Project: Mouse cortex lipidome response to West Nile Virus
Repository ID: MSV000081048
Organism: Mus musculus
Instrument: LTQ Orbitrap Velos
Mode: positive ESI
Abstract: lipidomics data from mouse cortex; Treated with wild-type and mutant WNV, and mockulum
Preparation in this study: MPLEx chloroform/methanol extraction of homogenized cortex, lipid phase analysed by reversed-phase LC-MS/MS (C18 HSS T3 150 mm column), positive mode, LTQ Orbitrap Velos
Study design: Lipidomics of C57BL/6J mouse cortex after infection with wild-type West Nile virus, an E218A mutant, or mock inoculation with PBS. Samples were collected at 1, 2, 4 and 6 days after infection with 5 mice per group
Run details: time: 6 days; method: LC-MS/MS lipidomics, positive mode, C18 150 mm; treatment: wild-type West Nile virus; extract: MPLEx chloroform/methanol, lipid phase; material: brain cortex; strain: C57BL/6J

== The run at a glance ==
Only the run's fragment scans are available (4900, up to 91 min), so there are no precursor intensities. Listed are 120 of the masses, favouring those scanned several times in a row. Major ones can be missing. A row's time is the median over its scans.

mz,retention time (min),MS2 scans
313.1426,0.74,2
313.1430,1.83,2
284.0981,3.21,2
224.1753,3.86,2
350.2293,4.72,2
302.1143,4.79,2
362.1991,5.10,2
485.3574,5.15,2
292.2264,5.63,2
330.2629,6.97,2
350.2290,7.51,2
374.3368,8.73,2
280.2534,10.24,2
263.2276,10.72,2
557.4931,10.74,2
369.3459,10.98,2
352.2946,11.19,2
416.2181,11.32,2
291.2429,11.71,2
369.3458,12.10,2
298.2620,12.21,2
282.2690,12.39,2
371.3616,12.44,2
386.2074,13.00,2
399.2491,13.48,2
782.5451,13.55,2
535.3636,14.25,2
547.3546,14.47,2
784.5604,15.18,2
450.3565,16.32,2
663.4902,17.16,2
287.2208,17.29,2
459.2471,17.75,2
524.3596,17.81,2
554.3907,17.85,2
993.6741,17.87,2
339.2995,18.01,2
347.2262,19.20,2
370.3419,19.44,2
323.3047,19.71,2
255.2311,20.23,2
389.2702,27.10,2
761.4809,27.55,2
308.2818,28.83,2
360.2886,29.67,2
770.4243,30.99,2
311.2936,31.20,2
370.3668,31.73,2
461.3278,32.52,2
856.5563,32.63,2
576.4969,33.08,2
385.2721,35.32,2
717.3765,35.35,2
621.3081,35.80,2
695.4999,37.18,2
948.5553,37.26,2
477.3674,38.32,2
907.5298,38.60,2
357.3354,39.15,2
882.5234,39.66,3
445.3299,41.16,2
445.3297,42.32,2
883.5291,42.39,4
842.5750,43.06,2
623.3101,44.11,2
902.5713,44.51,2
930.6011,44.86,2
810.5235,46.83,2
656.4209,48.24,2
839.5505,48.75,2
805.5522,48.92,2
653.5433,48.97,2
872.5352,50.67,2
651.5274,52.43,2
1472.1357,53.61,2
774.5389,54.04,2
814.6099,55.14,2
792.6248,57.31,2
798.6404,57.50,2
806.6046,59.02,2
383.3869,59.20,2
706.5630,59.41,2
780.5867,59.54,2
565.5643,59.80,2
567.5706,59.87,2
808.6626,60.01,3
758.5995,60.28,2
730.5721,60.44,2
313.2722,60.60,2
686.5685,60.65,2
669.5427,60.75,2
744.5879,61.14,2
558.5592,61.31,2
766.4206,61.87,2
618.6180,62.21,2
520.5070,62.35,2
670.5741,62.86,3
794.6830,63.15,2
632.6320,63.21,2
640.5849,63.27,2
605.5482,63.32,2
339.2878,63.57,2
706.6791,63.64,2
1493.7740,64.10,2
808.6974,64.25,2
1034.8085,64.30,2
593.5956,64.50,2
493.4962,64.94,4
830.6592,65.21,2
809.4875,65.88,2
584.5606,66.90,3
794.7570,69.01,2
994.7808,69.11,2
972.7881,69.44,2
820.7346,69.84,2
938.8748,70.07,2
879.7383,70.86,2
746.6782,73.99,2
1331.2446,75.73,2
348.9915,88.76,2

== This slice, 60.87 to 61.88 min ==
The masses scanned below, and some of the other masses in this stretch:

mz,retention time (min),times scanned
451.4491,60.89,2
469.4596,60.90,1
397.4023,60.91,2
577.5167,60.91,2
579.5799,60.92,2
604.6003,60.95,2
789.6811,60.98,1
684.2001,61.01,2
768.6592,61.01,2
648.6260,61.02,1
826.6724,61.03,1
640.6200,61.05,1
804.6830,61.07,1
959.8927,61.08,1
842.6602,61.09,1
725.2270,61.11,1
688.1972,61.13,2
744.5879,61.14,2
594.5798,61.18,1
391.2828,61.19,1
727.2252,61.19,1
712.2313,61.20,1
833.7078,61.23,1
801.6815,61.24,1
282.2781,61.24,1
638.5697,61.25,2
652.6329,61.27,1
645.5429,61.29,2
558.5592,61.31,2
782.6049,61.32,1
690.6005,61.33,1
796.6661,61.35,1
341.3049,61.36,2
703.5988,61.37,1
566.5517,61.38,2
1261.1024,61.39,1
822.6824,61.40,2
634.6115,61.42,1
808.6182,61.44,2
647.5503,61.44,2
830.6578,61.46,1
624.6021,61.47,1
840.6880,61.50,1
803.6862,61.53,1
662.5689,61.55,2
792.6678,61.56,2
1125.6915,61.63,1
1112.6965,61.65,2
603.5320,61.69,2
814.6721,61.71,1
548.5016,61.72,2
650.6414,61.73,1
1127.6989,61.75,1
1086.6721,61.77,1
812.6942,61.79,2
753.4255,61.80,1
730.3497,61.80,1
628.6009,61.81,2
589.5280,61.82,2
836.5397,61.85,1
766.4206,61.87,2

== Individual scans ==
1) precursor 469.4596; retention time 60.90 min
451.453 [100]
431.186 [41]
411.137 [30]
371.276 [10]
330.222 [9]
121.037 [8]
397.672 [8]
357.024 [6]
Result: Tentative composition C30H61O3+. This scan alone may not settle the call.

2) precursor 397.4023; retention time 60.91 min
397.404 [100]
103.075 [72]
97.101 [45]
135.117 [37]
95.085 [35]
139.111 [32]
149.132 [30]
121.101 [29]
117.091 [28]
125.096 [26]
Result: Tentative composition C26H53O2+. Class: Fatty Acyls.
Assigned peaks:
- 397.404 C26H53O2+ (precursor)
- 149.132 C11H17+
- 139.111 C9H15O+
- 135.117 C10H15+
- 125.096 C8H13O+
- 121.101 C9H13+
- 117.091 C6H13O2+
- 103.075 C5H11O2+
- 97.101 C7H13+
- 95.085 C7H11+

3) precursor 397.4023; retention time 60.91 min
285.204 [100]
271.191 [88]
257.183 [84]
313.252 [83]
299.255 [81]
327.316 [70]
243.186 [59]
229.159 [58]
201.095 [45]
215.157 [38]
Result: Tentative composition C26H53O2+. Some main peaks are unassigned, so the spectrum may be mixed.

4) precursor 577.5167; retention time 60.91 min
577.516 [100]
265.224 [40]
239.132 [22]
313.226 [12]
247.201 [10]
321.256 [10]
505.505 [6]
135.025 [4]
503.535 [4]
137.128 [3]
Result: Tentative composition C37H69O4+. This scan alone may not settle the call.

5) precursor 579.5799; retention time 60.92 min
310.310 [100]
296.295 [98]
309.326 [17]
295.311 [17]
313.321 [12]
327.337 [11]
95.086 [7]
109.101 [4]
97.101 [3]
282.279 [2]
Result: Likely N-[2-(heptadecanoylamino)ethyl]octadecanamide, CCCCCCCCCCCCCCCCCC(=O)NCCNC(=O)CCCCCCCCCCCCCCCC or a close isomer (C37H74N2O2, [M+H]+). Class: Fatty Acyls.
Assigned peaks:
- 327.337 C20H43N2O+
- 313.321 C19H41N2O+
- 310.310 C20H40NO+
- 309.326 C20H41N2+
- 296.295 C19H38NO+
- 295.311 C19H39N2+
- 109.101 C8H13+
- 95.086 C7H11+

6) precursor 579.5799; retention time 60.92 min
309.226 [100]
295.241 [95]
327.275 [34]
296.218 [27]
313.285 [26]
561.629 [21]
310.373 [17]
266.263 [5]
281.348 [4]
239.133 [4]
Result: Composition C37H75N2O2+; not identified further. This scan alone may not settle the call. Some main peaks are unassigned, so the spectrum may be mixed.

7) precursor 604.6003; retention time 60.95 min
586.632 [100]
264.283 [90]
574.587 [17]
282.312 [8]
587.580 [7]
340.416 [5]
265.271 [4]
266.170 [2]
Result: Composition C40H78NO2+; not identified further. This scan alone may not settle the call.

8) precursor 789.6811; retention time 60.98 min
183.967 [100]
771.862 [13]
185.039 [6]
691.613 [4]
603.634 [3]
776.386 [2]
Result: Tentative composition C45H94N2O6P+.

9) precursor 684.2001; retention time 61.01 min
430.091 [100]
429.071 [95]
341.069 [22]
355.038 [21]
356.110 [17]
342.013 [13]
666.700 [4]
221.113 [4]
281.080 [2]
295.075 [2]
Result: Likely siloxane background ion. This scan alone may not settle the call.

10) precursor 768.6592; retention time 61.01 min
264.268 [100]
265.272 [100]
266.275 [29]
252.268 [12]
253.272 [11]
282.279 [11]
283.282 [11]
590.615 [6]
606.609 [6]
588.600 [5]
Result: Tentative composition C46H88NO7+. What was isolated is the M+2 isotope of that ion.

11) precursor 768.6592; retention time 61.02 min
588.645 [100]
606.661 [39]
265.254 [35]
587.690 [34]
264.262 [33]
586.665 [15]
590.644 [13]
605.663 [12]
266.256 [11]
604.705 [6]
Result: Tentative composition C46H88NO7+. What was isolated is the M+2 isotope of that ion.

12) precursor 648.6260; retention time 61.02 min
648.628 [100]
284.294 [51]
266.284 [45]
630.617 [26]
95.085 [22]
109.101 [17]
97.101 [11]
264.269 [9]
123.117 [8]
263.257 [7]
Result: Ion C42H82NO3+, likely [M+H]+ of C42H81NO3; structure open. Class: Sphingolipids.
Assigned peaks:
- 648.628 C42H82NO3+ (precursor)
- 630.617 C42H80NO2+ (loss of H2O)
- 284.294 C18H38NO+
- 266.284 C18H36N+
- 264.269 C18H34N+
- 123.117 C9H15+
- 109.101 C8H13+
- 97.101 C7H13+
- 95.085 C7H11+

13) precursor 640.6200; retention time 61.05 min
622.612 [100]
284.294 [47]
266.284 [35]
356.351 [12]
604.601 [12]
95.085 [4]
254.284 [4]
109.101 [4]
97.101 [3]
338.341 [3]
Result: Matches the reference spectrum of Cer 40:0;O3: C40H81NO4, ion [M+H]+. Sum composition; the individual chains are not resolved. Class: ceramide.
Assigned peaks:
- 622.612 C40H80NO3+ (loss of H2O)
- 604.601 C40H78NO2+ (loss of 2 H2O)
- 356.351 C22H46NO2+
- 338.341 C22H44NO+
- 284.294 C18H38NO+
- 266.284 C18H36N+
- 254.284 C17H36N+
- 109.101 C8H13+
- 97.101 C7H13+
- 95.085 C7H11+

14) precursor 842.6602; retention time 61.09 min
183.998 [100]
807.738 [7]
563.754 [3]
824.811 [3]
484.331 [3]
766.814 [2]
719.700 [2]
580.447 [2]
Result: Composition C48H93NO8P+; not identified further. This scan alone may not settle the call. Some main peaks are unassigned, so the spectrum may be mixed.

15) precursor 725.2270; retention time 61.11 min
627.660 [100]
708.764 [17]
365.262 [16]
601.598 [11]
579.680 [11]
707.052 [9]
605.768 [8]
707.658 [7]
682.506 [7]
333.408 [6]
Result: Tentative composition C33H41O18+. This scan alone may not settle the call. Some main peaks are unassigned, so the spectrum may be mixed.

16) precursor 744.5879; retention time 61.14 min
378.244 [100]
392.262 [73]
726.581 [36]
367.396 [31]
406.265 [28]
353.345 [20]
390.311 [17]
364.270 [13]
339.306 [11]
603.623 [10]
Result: Tentative composition C42H83NO7P+. This scan alone may not settle the call.

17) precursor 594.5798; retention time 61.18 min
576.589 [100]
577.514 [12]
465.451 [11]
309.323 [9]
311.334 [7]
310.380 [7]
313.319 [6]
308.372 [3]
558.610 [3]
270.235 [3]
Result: Tentative composition C38H76NO3+. Some main peaks are unassigned, so the spectrum may be mixed.

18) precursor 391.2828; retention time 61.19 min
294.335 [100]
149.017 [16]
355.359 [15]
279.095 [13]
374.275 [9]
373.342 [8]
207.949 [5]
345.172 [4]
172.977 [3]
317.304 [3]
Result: Tentative composition C24H39O4+. This scan alone may not settle the call. Some main peaks are unassigned, so the spectrum may be mixed.

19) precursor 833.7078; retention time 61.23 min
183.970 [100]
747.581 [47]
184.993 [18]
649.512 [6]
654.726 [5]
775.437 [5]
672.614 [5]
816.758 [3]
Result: Tentative composition C47H98N2O7P+. This scan alone may not settle the call.

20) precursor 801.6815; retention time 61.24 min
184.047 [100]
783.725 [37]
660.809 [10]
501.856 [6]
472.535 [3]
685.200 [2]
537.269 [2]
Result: Tentative composition C46H94N2O6P+.

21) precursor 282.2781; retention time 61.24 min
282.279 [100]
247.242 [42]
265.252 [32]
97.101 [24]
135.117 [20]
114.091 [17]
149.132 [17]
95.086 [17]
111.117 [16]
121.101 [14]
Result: A weak lead: FA 18:1 amide, C18H35NO, [M+H]+.
Assigned peaks:
- 282.279 C18H36NO+ (precursor)
- 265.252 C18H33O+ (loss of NH3)
- 247.242 C18H31+ (loss of H2O + NH3)
- 149.132 C11H17+
- 135.117 C10H15+
- 121.101 C9H13+
- 114.091 C6H12NO+ (loss of C12H24)
- 111.117 C8H15+ (loss of C10H21NO)
- 97.101 C7H13+ (loss of C11H23NO)
- 95.086 C7H11+ (loss of C11H25NO)

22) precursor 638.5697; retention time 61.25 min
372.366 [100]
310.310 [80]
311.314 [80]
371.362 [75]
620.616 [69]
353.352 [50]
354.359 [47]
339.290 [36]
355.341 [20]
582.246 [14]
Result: Tentative composition C39H76NO5+.

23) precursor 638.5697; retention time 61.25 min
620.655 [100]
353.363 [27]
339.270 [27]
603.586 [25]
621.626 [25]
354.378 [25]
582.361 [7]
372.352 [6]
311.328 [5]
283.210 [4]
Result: Tentative composition C39H76NO5+. This scan alone may not settle the call. Some main peaks are unassigned, so the spectrum may be mixed.

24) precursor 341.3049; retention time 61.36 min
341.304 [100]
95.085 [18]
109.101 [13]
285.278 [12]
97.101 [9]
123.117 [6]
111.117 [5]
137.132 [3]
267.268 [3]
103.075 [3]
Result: Likely the lipid MG 18:0 (C21H42O4, [M+H-H2O]+).
Assigned peaks:
- 341.304 C21H41O3+ (precursor)
- 285.278 C18H37O2+ (loss of C3H4O)
- 267.268 C18H35O+ (loss of C3H6O2)
- 137.132 C10H17+
- 123.117 C9H15+
- 111.117 C8H15+
- 109.101 C8H13+
- 103.075 C5H11O2+
- 97.101 C7H13+
- 95.085 C7H11+

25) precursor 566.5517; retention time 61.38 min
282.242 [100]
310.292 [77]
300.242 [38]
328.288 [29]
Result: Composition C36H72NO3+; not identified further. This scan alone may not settle the call.

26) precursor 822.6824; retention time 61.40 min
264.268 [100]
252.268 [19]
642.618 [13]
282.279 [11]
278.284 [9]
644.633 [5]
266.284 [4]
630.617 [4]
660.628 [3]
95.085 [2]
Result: [M+H]+ of HexCer 18:1;O2/25:2, C49H91NO8 (rule-based lipid annotation).
Assigned peaks:
- 644.633 C43H82NO2+ (loss of C6H10O6)
- 642.618 C43H80NO2+ (loss of C6H12O6)
- 282.279 C18H36NO+
- 278.284 C19H36N+
- 264.268 C18H34N+
- 252.268 C17H34N+

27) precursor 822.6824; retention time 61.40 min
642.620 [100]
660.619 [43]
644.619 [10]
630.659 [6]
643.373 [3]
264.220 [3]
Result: Ion C49H92NO8+, likely [M+H]+ of C49H91NO8; structure open. Class: Sphingolipids. This scan alone may not settle the call.
Assigned peaks:
- 660.619 C47H80O+•
- 644.619 C39H82NO5+ (loss of C10H10O3)
- 642.620 C43H80NO2+ (loss of C6H12O6)

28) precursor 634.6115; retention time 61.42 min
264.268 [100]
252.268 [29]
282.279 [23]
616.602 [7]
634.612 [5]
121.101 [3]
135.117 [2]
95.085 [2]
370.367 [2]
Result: Level 3: Cer 18:1;O2/23:1 | C41H79NO3 | [M+H]+.
Assigned peaks:
- 634.612 C41H80NO3+ (precursor)
- 616.602 C41H78NO2+ (loss of H2O)
- 282.279 C18H36NO+
- 264.268 C18H34N+
- 252.268 C17H34N+

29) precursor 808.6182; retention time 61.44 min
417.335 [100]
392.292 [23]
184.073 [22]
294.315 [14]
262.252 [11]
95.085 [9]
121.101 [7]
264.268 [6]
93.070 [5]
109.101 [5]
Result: Composition C47H87NO7P+; not identified further. Class: Glycerophospholipids.
Assigned peaks:
- 417.335 C27H45O3+
- 392.292 C20H43NO4P+
- 294.315 C20H40N+
- 264.268 C18H34N+
- 262.252 C18H32N+
- 184.073 C5H15NO4P+
- 121.101 C9H13+
- 109.101 C8H13+
- 95.085 C7H11+
- 93.070 C7H9+

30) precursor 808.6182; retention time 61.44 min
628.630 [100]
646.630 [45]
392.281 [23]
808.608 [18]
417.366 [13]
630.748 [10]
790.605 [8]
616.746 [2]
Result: Tentative composition C47H87NO7P+. This scan alone may not settle the call.

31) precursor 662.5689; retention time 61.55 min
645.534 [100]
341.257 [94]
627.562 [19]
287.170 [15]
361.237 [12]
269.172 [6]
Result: Composition C41H76NO5+; not identified further. This scan alone may not settle the call.

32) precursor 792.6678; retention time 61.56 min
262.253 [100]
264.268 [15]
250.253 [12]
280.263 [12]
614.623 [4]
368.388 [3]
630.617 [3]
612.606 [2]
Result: A weak lead: HexCer 42:2;O2, C48H91NO8, [M+H-H2O]+.
Assigned peaks:
- 614.623 C42H80NO+ (loss of C6H10O6)
- 280.263 C18H34NO+
- 264.268 C18H34N+
- 262.253 C18H32N+
- 250.253 C17H32N+

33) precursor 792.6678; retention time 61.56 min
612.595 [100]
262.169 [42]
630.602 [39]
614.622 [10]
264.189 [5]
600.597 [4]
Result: Composition C48H90NO7+; not identified further. This scan alone may not settle the call.

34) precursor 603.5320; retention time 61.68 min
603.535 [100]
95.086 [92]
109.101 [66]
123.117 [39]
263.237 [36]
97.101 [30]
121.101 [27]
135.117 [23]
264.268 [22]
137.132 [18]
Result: Ion C39H71O4+, likely [M+H-H2O]+ of C39H72O5; structure open. Class: Glycerolipids.
Assigned peaks:
- 603.535 C39H71O4+ (precursor)
- 263.237 C18H31O+
- 137.132 C10H17+
- 135.117 C10H15+
- 123.117 C9H15+
- 121.101 C9H13+
- 109.101 C8H13+
- 97.101 C7H13+
- 95.086 C7H11+

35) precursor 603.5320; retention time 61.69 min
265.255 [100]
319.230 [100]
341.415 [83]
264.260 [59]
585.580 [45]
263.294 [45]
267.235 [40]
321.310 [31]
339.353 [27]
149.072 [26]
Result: Composition C39H71O4+; not identified further. This scan alone may not settle the call.

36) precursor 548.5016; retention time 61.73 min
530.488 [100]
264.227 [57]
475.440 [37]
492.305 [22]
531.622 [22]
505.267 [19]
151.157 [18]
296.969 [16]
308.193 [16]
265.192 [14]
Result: Tentative composition C35H66NO3+. This scan alone may not settle the call.

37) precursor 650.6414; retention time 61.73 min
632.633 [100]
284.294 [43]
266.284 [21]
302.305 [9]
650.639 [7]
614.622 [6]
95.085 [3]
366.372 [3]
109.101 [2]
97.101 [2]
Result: Composition C42H84NO3+; not identified further. Class: Sphingolipids.
Assigned peaks:
- 650.639 C42H84NO3+ (precursor)
- 632.633 C42H82NO2+ (loss of H2O)
- 614.622 C42H80NO+ (loss of 2 H2O)
- 302.305 C18H40NO2+
- 284.294 C18H38NO+
- 266.284 C18H36N+

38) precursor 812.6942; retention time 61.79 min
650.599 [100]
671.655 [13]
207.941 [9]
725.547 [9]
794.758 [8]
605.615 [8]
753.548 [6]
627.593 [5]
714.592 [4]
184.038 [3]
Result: Composition C48H94NO8+; not identified further. This scan alone may not settle the call.
Assigned peaks:
- 671.655 C42H87O5+ (loss of C6H7NO3)
- 650.599 C45H78O2+•
- 627.593 C39H79O5+ (loss of C9H15NO3)

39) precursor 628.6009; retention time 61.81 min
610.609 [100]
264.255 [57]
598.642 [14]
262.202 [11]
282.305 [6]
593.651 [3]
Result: Composition C42H78NO2+; not identified further. This scan alone may not settle the call. Some main peaks are unassigned, so the spectrum may be mixed.

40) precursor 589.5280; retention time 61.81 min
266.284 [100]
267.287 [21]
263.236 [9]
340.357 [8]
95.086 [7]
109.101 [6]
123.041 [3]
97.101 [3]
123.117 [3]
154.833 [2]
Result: Tentative composition C37H69N2O3+. This ion alone may not settle the call.
Assigned peaks:
- 340.357 C22H46NO+
- 266.284 C18H36N+
- 263.236 C18H31O+
- 109.101 C8H13+
- 95.086 C7H11+

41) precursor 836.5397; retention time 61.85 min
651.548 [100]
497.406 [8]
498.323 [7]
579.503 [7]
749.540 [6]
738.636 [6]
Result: Tentative composition C46H79NO10P+.
Assigned peaks:
- 651.548 C40H76O4P+ (loss of C6H3NO6)
- 498.323 C30H44NO5+

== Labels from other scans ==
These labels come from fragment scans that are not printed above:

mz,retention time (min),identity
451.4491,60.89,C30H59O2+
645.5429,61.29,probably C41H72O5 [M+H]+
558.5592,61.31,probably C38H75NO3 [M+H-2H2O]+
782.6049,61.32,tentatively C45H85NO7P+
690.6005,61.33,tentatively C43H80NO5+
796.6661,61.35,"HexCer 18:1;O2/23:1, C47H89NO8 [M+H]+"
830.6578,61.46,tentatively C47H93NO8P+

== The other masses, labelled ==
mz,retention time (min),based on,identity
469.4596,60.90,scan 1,tentatively C30H61O3+
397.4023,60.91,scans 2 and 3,tentatively C26H53O2+
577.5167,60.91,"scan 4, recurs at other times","tentatively C37H69O4+ (perhaps background, or a peak's tail)"
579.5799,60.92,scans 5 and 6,"likely N-[2-(heptadecanoylamino)ethyl]octadecanamide or an isomer, C37H74N2O2 [M+H]+, usually a lab contaminant"
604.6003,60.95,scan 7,probably C40H78NO2+
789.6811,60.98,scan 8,tentatively C45H94N2O6P+
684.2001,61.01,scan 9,probably a siloxane background ion
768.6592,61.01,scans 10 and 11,perhaps an isotope peak of C46H88NO7+
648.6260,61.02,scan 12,probably C42H81NO3 [M+H]+
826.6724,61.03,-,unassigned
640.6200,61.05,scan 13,"putatively Cer 40:0;O3, C40H81NO4 [M+H]+"
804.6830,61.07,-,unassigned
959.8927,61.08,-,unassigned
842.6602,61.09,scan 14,probably C48H93NO8P+ (the spectrum may be mixed)
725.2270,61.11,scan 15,tentatively C33H41O18+ (the spectrum may be mixed)
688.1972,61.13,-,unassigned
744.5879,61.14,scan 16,tentatively C42H83NO7P+
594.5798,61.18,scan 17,tentatively C38H76NO3+ (the spectrum may be mixed)
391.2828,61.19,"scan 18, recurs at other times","tentatively C24H39O4+ (the spectrum may be mixed) (perhaps background, or a peak's tail)"
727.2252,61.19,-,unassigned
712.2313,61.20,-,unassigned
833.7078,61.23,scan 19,tentatively C47H98N2O7P+
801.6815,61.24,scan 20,tentatively C46H94N2O6P+
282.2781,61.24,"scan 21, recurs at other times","tentatively FA 18:1 amide, C18H35NO [M+H]+, usually a lab contaminant (perhaps background, or a peak's tail)"
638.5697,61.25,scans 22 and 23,tentatively C39H76NO5+
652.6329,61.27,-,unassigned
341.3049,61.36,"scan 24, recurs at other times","likely MG 18:0, C21H42O4 [M+H-H2O]+ (perhaps background, or a peak's tail)"
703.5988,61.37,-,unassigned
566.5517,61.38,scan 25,probably C36H72NO3+
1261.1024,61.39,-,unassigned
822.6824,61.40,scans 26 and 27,"HexCer 18:1;O2/25:2, C49H91NO8 [M+H]+"
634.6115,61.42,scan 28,"Cer 18:1;O2/23:1, C41H79NO3 [M+H]+"
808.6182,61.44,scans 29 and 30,C47H87NO7P+
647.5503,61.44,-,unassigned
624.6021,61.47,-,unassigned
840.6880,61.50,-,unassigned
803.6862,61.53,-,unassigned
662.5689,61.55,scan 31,probably C41H76NO5+
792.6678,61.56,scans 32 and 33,"tentatively HexCer 42:2;O2, C48H91NO8 [M+H-H2O]+"
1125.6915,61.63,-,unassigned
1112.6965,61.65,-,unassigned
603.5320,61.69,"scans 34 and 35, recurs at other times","probably C39H72O5 [M+H-H2O]+ (perhaps background, or a peak's tail)"
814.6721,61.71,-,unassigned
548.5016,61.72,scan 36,tentatively C35H66NO3+
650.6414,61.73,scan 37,C42H84NO3+
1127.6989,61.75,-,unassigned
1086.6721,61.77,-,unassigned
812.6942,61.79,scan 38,probably C48H94NO8+
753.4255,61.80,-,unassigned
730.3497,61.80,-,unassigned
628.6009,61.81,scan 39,probably C42H78NO2+ (the spectrum may be mixed)
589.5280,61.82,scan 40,tentatively C37H69N2O3+
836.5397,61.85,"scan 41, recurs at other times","tentatively C46H79NO10P+ (perhaps background, or a peak's tail)"
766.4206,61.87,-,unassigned